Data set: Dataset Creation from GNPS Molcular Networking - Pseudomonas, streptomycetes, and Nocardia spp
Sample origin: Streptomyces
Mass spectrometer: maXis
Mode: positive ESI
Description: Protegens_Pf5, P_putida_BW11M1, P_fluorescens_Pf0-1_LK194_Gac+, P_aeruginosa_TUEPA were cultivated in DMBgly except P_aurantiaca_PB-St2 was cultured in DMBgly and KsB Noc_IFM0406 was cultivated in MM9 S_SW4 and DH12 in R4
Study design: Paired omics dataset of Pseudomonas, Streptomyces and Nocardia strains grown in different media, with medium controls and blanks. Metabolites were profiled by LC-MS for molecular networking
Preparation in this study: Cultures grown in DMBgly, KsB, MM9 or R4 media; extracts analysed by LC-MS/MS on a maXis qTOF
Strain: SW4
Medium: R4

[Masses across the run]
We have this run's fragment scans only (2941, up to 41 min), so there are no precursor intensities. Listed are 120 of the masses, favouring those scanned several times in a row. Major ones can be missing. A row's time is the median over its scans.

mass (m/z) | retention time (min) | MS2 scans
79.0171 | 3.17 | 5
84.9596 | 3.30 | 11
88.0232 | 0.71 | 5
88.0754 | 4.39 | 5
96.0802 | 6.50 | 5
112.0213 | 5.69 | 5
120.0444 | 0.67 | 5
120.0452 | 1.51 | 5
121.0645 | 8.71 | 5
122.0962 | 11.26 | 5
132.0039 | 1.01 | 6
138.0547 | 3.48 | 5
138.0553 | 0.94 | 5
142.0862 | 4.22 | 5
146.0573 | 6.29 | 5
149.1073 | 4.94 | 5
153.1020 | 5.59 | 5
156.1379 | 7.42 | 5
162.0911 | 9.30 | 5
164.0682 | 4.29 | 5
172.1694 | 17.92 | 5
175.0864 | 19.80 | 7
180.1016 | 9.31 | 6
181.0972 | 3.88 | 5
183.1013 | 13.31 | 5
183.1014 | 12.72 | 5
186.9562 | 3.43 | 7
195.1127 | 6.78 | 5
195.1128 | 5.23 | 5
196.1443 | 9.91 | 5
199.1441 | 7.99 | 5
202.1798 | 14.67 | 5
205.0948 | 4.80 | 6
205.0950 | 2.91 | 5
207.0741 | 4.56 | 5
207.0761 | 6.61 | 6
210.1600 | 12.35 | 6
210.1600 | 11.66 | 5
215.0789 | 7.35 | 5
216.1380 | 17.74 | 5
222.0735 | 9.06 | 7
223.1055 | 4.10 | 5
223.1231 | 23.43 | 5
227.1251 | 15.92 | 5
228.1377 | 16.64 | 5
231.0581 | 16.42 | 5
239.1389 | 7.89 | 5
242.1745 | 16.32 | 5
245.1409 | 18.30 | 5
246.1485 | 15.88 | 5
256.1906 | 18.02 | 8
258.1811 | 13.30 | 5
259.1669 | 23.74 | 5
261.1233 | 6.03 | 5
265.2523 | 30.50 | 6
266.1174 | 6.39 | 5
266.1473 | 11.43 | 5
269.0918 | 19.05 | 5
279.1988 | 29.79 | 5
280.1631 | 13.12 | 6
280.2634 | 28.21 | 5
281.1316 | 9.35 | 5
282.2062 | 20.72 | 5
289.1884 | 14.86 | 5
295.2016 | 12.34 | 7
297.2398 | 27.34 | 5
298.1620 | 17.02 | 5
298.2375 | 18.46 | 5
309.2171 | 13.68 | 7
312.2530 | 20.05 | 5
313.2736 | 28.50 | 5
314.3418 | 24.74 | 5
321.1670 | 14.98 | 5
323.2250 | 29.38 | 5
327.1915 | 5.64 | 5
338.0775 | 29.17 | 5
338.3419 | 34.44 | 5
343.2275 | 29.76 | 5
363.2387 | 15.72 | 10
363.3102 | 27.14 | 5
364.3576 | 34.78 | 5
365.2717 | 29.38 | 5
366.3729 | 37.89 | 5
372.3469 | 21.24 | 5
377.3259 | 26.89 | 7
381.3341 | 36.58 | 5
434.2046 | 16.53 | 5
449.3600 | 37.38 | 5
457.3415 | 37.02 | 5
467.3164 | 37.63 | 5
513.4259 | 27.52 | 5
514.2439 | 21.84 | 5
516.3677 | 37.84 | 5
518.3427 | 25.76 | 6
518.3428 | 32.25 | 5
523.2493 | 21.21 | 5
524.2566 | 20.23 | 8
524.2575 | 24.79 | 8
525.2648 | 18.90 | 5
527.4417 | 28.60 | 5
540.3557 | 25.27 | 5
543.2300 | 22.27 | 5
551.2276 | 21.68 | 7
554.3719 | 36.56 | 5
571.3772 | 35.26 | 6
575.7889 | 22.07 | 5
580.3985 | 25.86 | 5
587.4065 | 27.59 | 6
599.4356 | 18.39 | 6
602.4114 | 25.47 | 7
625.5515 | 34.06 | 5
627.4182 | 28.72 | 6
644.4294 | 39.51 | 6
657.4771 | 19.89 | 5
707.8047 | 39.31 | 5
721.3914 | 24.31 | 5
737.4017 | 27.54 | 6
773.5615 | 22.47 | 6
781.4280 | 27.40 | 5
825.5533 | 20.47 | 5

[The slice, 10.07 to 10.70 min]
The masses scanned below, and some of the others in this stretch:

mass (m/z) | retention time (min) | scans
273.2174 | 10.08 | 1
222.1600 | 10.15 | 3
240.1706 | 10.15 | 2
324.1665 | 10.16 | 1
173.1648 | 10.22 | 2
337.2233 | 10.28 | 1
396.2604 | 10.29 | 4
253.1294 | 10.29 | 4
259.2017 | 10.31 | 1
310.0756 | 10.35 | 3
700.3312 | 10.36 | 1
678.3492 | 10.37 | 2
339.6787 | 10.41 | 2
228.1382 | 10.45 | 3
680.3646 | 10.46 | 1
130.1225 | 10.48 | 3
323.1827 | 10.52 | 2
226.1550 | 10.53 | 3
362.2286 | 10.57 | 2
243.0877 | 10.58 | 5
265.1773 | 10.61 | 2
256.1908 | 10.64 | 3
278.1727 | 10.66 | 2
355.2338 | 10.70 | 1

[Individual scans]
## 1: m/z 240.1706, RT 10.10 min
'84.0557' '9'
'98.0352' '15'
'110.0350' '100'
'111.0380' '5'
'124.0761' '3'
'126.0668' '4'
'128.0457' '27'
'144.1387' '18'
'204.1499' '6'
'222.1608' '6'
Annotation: Fragments: 128.0457 C4H6N3O2+, 110.0350 C4H4N3O+. Ion formula C12H22N3O2+; adduct and structure open. Class: Organooxygen compounds.

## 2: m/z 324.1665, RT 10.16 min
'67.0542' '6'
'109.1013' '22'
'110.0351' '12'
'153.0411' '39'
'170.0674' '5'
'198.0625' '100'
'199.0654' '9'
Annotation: Fragments with one fitting formula: 110.0351 C4H4N3O+, 109.1013 C8H13+, 67.0542 C5H7+. Tentative formulas, best first: C14H22N5O4+, score 0.73. The first would be C14H21N5O4 as [M+H]+.

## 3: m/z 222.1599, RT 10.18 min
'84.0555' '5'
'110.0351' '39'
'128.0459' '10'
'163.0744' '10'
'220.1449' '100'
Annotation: Ion C12H20N3O+, likely [M+H]+ of C12H19N3O; structure open.

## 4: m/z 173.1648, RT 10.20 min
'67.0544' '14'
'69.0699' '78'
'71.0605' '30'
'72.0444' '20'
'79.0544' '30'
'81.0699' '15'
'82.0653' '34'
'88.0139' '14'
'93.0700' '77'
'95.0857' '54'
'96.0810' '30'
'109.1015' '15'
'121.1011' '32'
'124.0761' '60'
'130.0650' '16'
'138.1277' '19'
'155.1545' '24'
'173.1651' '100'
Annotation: Ion C9H21N2O+, likely [M+H]+ of C9H20N2O; structure open.

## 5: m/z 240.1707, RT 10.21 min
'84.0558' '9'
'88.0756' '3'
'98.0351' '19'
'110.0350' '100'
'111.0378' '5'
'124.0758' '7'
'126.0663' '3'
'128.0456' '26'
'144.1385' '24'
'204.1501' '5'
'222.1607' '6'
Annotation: Assigned product ions: 144.1385 C8H18NO+, 128.0456 C4H6N3O2+, 124.0758 C7H10NO+, 110.0350 C4H4N3O+, 98.0351 C3H4N3O+, 84.0558 C3H6N3+. Ion formula C12H22N3O2+; adduct and structure open.

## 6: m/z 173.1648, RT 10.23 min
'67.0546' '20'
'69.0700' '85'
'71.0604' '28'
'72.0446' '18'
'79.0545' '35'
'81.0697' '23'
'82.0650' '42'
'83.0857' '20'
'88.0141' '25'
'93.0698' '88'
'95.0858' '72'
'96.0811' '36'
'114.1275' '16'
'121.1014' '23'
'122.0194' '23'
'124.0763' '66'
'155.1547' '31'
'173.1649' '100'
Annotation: Ion C9H21N2O+, likely [M+H]+ of C9H20N2O; structure open.

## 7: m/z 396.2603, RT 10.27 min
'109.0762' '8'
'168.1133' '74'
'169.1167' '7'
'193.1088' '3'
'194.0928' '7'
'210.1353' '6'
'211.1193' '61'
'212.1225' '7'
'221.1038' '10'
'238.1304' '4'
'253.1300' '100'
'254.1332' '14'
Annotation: Tentative composition C19H34N5O4+.

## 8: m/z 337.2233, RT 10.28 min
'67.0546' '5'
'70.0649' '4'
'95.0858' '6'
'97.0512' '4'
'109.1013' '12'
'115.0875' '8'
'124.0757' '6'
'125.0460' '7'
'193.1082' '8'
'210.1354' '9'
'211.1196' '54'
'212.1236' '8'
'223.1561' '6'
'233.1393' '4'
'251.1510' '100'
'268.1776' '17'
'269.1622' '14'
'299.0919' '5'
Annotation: Neutral losses: C5H8 to 269.1622. Fragments with one fitting formula: 124.0757 C7H10NO+, 109.1013 C8H13+, 95.0858 C7H11+. Tentative formulas, best first: C17H29N4O3+, score 0.51. The first would be C17H28N4O3 as [M+H]+.

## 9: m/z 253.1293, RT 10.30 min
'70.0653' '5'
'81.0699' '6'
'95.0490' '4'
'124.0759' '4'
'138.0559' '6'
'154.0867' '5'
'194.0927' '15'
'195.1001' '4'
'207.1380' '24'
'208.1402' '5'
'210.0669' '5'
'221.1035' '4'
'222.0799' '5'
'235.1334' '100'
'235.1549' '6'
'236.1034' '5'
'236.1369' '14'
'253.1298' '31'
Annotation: Fragments with one fitting formula: 154.0867 C8H12NO2+, 81.0699 C6H9+, 70.0653 C4H8N+.

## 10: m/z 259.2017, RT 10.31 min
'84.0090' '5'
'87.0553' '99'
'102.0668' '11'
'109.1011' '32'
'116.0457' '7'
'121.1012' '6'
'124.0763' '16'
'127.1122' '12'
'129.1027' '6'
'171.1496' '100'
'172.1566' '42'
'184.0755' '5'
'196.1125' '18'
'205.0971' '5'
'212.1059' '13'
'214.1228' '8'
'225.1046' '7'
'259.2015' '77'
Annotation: Tentative composition C13H27N2O3+.

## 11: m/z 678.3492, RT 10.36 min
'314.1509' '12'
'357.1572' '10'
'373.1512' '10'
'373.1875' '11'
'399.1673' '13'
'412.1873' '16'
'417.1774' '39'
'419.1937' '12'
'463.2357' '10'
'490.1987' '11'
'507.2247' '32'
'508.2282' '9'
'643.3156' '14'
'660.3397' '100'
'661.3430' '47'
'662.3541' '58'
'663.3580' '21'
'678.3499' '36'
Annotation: Neutral losses: H2O to 660.3397, H2O + NH3 to 643.3156. Tentative composition C36H48N5O8+.

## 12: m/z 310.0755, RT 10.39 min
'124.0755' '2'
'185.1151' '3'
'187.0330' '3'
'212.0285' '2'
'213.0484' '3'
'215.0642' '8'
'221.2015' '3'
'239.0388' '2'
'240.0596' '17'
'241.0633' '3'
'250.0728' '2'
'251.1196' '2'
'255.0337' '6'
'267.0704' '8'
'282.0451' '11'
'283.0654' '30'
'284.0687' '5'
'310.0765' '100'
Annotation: Neutral losses: HCN to 283.0654, C2H4 to 282.0451, HNCO to 267.0704. Ion C15H12N5OS+, likely [M+H]+ of C15H11N5OS; structure open.

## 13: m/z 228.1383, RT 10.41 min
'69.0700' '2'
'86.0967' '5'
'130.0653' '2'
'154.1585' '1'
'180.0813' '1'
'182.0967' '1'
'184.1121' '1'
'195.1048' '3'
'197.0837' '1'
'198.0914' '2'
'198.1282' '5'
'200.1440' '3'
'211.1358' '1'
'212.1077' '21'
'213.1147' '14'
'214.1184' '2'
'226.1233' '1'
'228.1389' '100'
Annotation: Ion formula C15H18NO+; adduct and structure open.

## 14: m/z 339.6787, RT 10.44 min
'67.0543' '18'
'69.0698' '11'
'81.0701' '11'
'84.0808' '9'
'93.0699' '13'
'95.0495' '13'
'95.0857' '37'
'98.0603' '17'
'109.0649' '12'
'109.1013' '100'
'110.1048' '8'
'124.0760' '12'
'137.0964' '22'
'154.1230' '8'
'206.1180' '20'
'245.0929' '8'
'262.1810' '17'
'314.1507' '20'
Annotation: Fragments with one fitting formula: 137.0964 C9H13O+, 109.1013 C8H13+, 98.0603 C5H8NO+, 95.0857 C7H11+, 67.0543 C5H7+.

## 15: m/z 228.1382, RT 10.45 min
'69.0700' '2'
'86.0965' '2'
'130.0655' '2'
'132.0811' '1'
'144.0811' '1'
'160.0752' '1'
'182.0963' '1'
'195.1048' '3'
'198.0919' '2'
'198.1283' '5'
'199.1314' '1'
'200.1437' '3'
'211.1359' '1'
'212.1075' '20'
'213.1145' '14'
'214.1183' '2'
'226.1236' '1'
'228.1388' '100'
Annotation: Ion formula C15H18NO+; adduct and structure open.

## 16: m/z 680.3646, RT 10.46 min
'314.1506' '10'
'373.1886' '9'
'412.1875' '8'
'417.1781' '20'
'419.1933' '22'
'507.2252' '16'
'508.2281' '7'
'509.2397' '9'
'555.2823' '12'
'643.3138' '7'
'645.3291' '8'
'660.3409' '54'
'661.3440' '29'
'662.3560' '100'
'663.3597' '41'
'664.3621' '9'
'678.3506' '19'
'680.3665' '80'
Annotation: Neutral losses: H2O to 662.3560.

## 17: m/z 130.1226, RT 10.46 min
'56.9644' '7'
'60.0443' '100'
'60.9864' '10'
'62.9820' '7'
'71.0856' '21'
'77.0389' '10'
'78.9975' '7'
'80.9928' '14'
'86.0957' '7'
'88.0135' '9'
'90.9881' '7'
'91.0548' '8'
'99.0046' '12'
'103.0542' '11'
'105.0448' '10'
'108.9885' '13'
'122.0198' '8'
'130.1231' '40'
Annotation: Ion C7H16NO+, likely [M+H]+ of C7H15NO; structure open.
Possible structures for C7H15NO [M+H]+ (probability): N-pentylacetamide, CCCCCNC(C)=O: 15% | N-(3-Methylbutyl)acetamide, CC(=O)NCCC(C)C: 3% | something else: 82%

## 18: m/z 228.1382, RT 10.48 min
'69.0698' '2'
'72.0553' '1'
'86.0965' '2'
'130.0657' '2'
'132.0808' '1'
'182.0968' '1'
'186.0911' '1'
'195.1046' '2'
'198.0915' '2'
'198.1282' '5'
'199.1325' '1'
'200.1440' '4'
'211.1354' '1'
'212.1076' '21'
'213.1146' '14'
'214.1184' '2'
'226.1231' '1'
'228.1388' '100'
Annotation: Fragments: 212.1076 C14H14NO+, 200.1440 C14H18N+, 198.1282 C14H16N+, 69.0698 C5H9+. Ion formula C15H18NO+; adduct and structure open.

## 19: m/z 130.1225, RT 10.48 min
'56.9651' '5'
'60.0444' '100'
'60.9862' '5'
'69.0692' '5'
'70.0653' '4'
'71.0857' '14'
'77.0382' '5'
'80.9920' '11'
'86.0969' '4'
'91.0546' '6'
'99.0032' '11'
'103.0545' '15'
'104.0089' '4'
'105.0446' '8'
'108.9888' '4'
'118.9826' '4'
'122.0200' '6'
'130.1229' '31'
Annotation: Ion C7H16NO+, likely [M+H]+ of C7H15NO; structure open.
Possible structures for C7H15NO [M+H]+ (probability): N-pentylacetamide, CCCCCNC(C)=O: 15% | N-(3-Methylbutyl)acetamide, CC(=O)NCCC(C)C: 3% | something else: 82%

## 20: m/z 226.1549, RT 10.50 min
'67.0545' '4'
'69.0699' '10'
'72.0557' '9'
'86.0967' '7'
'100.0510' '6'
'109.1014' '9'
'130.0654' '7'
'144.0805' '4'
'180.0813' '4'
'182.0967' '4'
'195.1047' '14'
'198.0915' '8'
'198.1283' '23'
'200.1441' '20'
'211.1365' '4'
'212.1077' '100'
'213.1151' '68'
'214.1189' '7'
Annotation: Fragments with one fitting formula: 109.1014 C8H13+, 100.0510 C3H6N3O+, 86.0967 C5H12N+, 72.0557 C2H6N3+, 69.0699 C5H9+.

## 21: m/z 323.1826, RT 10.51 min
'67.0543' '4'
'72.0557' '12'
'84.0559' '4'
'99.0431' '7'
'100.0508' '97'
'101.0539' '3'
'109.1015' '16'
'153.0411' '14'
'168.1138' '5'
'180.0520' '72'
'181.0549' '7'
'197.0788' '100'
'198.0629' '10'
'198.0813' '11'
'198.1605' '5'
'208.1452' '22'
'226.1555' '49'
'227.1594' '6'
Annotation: Fragments with one fitting formula: 168.1138 C8H14N3O+, 109.1015 C8H13+, 100.0508 C3H6N3O+, 72.0557 C2H6N3+. Tentative formulas, best first: C14H23N6O3+, score 0.12.

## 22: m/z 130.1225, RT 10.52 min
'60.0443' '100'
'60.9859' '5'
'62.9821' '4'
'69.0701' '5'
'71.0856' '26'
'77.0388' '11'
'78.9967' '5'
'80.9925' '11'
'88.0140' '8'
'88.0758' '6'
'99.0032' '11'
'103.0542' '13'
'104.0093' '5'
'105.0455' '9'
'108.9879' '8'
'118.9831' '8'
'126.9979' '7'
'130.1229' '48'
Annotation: Ion C7H16NO+, likely [M+H]+ of C7H15NO; structure open.
Possible structures for C7H15NO [M+H]+ (probability): N-pentylacetamide, CCCCCNC(C)=O: 15% | N-(3-Methylbutyl)acetamide, CC(=O)NCCC(C)C: 3% | something else: 82%

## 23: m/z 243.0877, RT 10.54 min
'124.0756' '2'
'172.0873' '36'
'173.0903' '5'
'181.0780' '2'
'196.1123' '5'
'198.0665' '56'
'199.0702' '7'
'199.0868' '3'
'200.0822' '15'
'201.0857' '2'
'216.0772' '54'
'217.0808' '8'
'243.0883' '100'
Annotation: The precursor loses CHN (hydrogen cyanide) to 216.0772. Neutral formula C12H10N4O2 ([M+H]+); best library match lumichrome, SMILES Cc1cc2nc3[nH]c(=O)[nH]c(=O)c3nc2cc1C.

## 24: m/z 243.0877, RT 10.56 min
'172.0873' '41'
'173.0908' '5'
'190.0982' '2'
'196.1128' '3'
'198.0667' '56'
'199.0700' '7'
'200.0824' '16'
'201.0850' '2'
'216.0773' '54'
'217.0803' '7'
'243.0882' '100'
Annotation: Neutral formula C12H10N4O2 ([M+H]+); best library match lumichrome, SMILES Cc1cc2nc3[nH]c(=O)[nH]c(=O)c3nc2cc1C.

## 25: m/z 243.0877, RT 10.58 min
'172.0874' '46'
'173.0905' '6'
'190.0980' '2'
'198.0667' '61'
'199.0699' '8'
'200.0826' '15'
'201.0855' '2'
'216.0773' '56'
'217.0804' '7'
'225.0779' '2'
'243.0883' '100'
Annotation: Level 2: lumichrome | C12H10N4O2 | [M+H]+ | Cc1cc2nc3[nH]c(=O)[nH]c(=O)c3nc2cc1C No standard was run, so an isomer is possible.

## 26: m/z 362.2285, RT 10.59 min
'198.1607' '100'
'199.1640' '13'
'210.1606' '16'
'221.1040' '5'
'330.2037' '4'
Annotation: Tentative formulas, best first: C16H32N3O6+, score 0.20; C17H36N3OS2+, score 0.15.

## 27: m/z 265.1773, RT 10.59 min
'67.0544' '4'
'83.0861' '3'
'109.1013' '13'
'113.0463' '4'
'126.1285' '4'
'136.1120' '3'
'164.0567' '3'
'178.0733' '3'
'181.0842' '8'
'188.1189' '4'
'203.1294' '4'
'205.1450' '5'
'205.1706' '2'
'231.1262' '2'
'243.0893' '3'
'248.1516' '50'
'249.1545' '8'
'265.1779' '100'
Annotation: Neutral losses: NH3 to 248.1516. Fragments with one fitting formula: 164.0567 C6H6N5O+, 126.1285 C8H16N+, 109.1013 C8H13+, 83.0861 C6H11+, 67.0544 C5H7+. Tentative formulas, best first: C12H21N6O+, score 0.57. The first would be C12H20N6O as [M+H]+.

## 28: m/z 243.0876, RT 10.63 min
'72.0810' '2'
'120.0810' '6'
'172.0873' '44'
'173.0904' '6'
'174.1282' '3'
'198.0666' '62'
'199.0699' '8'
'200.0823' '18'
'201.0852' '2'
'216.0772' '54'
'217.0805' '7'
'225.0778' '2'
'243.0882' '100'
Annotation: Peaks explained: 216.0772 C11H10N3O2+, 198.0666 C11H8N3O+, 172.0873 C10H10N3+. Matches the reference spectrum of lumichrome. Formula C12H10N4O2, ion [M+H]+, structure Cc1cc2nc3[nH]c(=O)[nH]c(=O)c3nc2cc1C.

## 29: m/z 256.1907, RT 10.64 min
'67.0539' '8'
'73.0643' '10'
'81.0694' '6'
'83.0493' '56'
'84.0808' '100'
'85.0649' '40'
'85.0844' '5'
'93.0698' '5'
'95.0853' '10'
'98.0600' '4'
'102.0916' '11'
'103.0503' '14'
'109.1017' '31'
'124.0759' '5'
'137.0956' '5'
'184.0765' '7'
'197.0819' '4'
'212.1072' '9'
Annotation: Ion formula C14H26NO3+; adduct and structure open.

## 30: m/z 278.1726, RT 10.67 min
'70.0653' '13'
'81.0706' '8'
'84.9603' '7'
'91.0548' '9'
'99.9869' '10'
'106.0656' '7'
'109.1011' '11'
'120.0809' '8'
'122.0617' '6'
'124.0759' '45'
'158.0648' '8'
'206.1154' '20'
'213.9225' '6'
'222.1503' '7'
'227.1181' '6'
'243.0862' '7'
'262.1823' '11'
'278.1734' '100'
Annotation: Ion C14H25NNaO3+, likely [M+Na]+ of C14H25NO3; structure open. Another ion of the same compound would help confirm this.

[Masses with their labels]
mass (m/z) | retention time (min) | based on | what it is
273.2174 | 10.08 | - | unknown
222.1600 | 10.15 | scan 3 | probably C12H19N3O [M+H]+
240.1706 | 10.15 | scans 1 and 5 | C12H22N3O2+
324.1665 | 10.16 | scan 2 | unknown
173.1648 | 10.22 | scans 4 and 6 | probably C9H20N2O [M+H]+
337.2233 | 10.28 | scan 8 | unknown
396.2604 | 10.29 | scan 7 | tentatively C19H34N5O4+
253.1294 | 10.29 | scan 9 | unknown
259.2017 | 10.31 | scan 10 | tentatively C13H27N2O3+
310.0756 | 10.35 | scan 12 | probably C15H11N5OS [M+H]+
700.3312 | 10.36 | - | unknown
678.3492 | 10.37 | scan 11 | tentatively C36H48N5O8+
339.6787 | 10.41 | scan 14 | unknown
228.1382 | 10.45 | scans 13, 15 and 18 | C15H18NO+
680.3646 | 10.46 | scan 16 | unknown
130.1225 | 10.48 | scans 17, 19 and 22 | probably C7H15NO [M+H]+
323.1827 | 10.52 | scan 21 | unknown
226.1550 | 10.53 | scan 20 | unknown
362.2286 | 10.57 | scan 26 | unknown
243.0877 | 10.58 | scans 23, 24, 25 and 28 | putatively lumichrome, C12H10N4O2 [M+H]+
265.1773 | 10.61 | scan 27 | unknown
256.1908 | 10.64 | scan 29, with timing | probably [M+H]+ of the molecule that gives 278.1727 (C14H25NO3)
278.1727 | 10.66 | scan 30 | probably C14H25NO3 [M+Na]+
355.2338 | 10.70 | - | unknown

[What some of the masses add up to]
- At 10.66 min, 2 masses probably come from one molecule, C14H25NO3: 278.1727 [M+Na]+ and 256.1908 [M+H]+.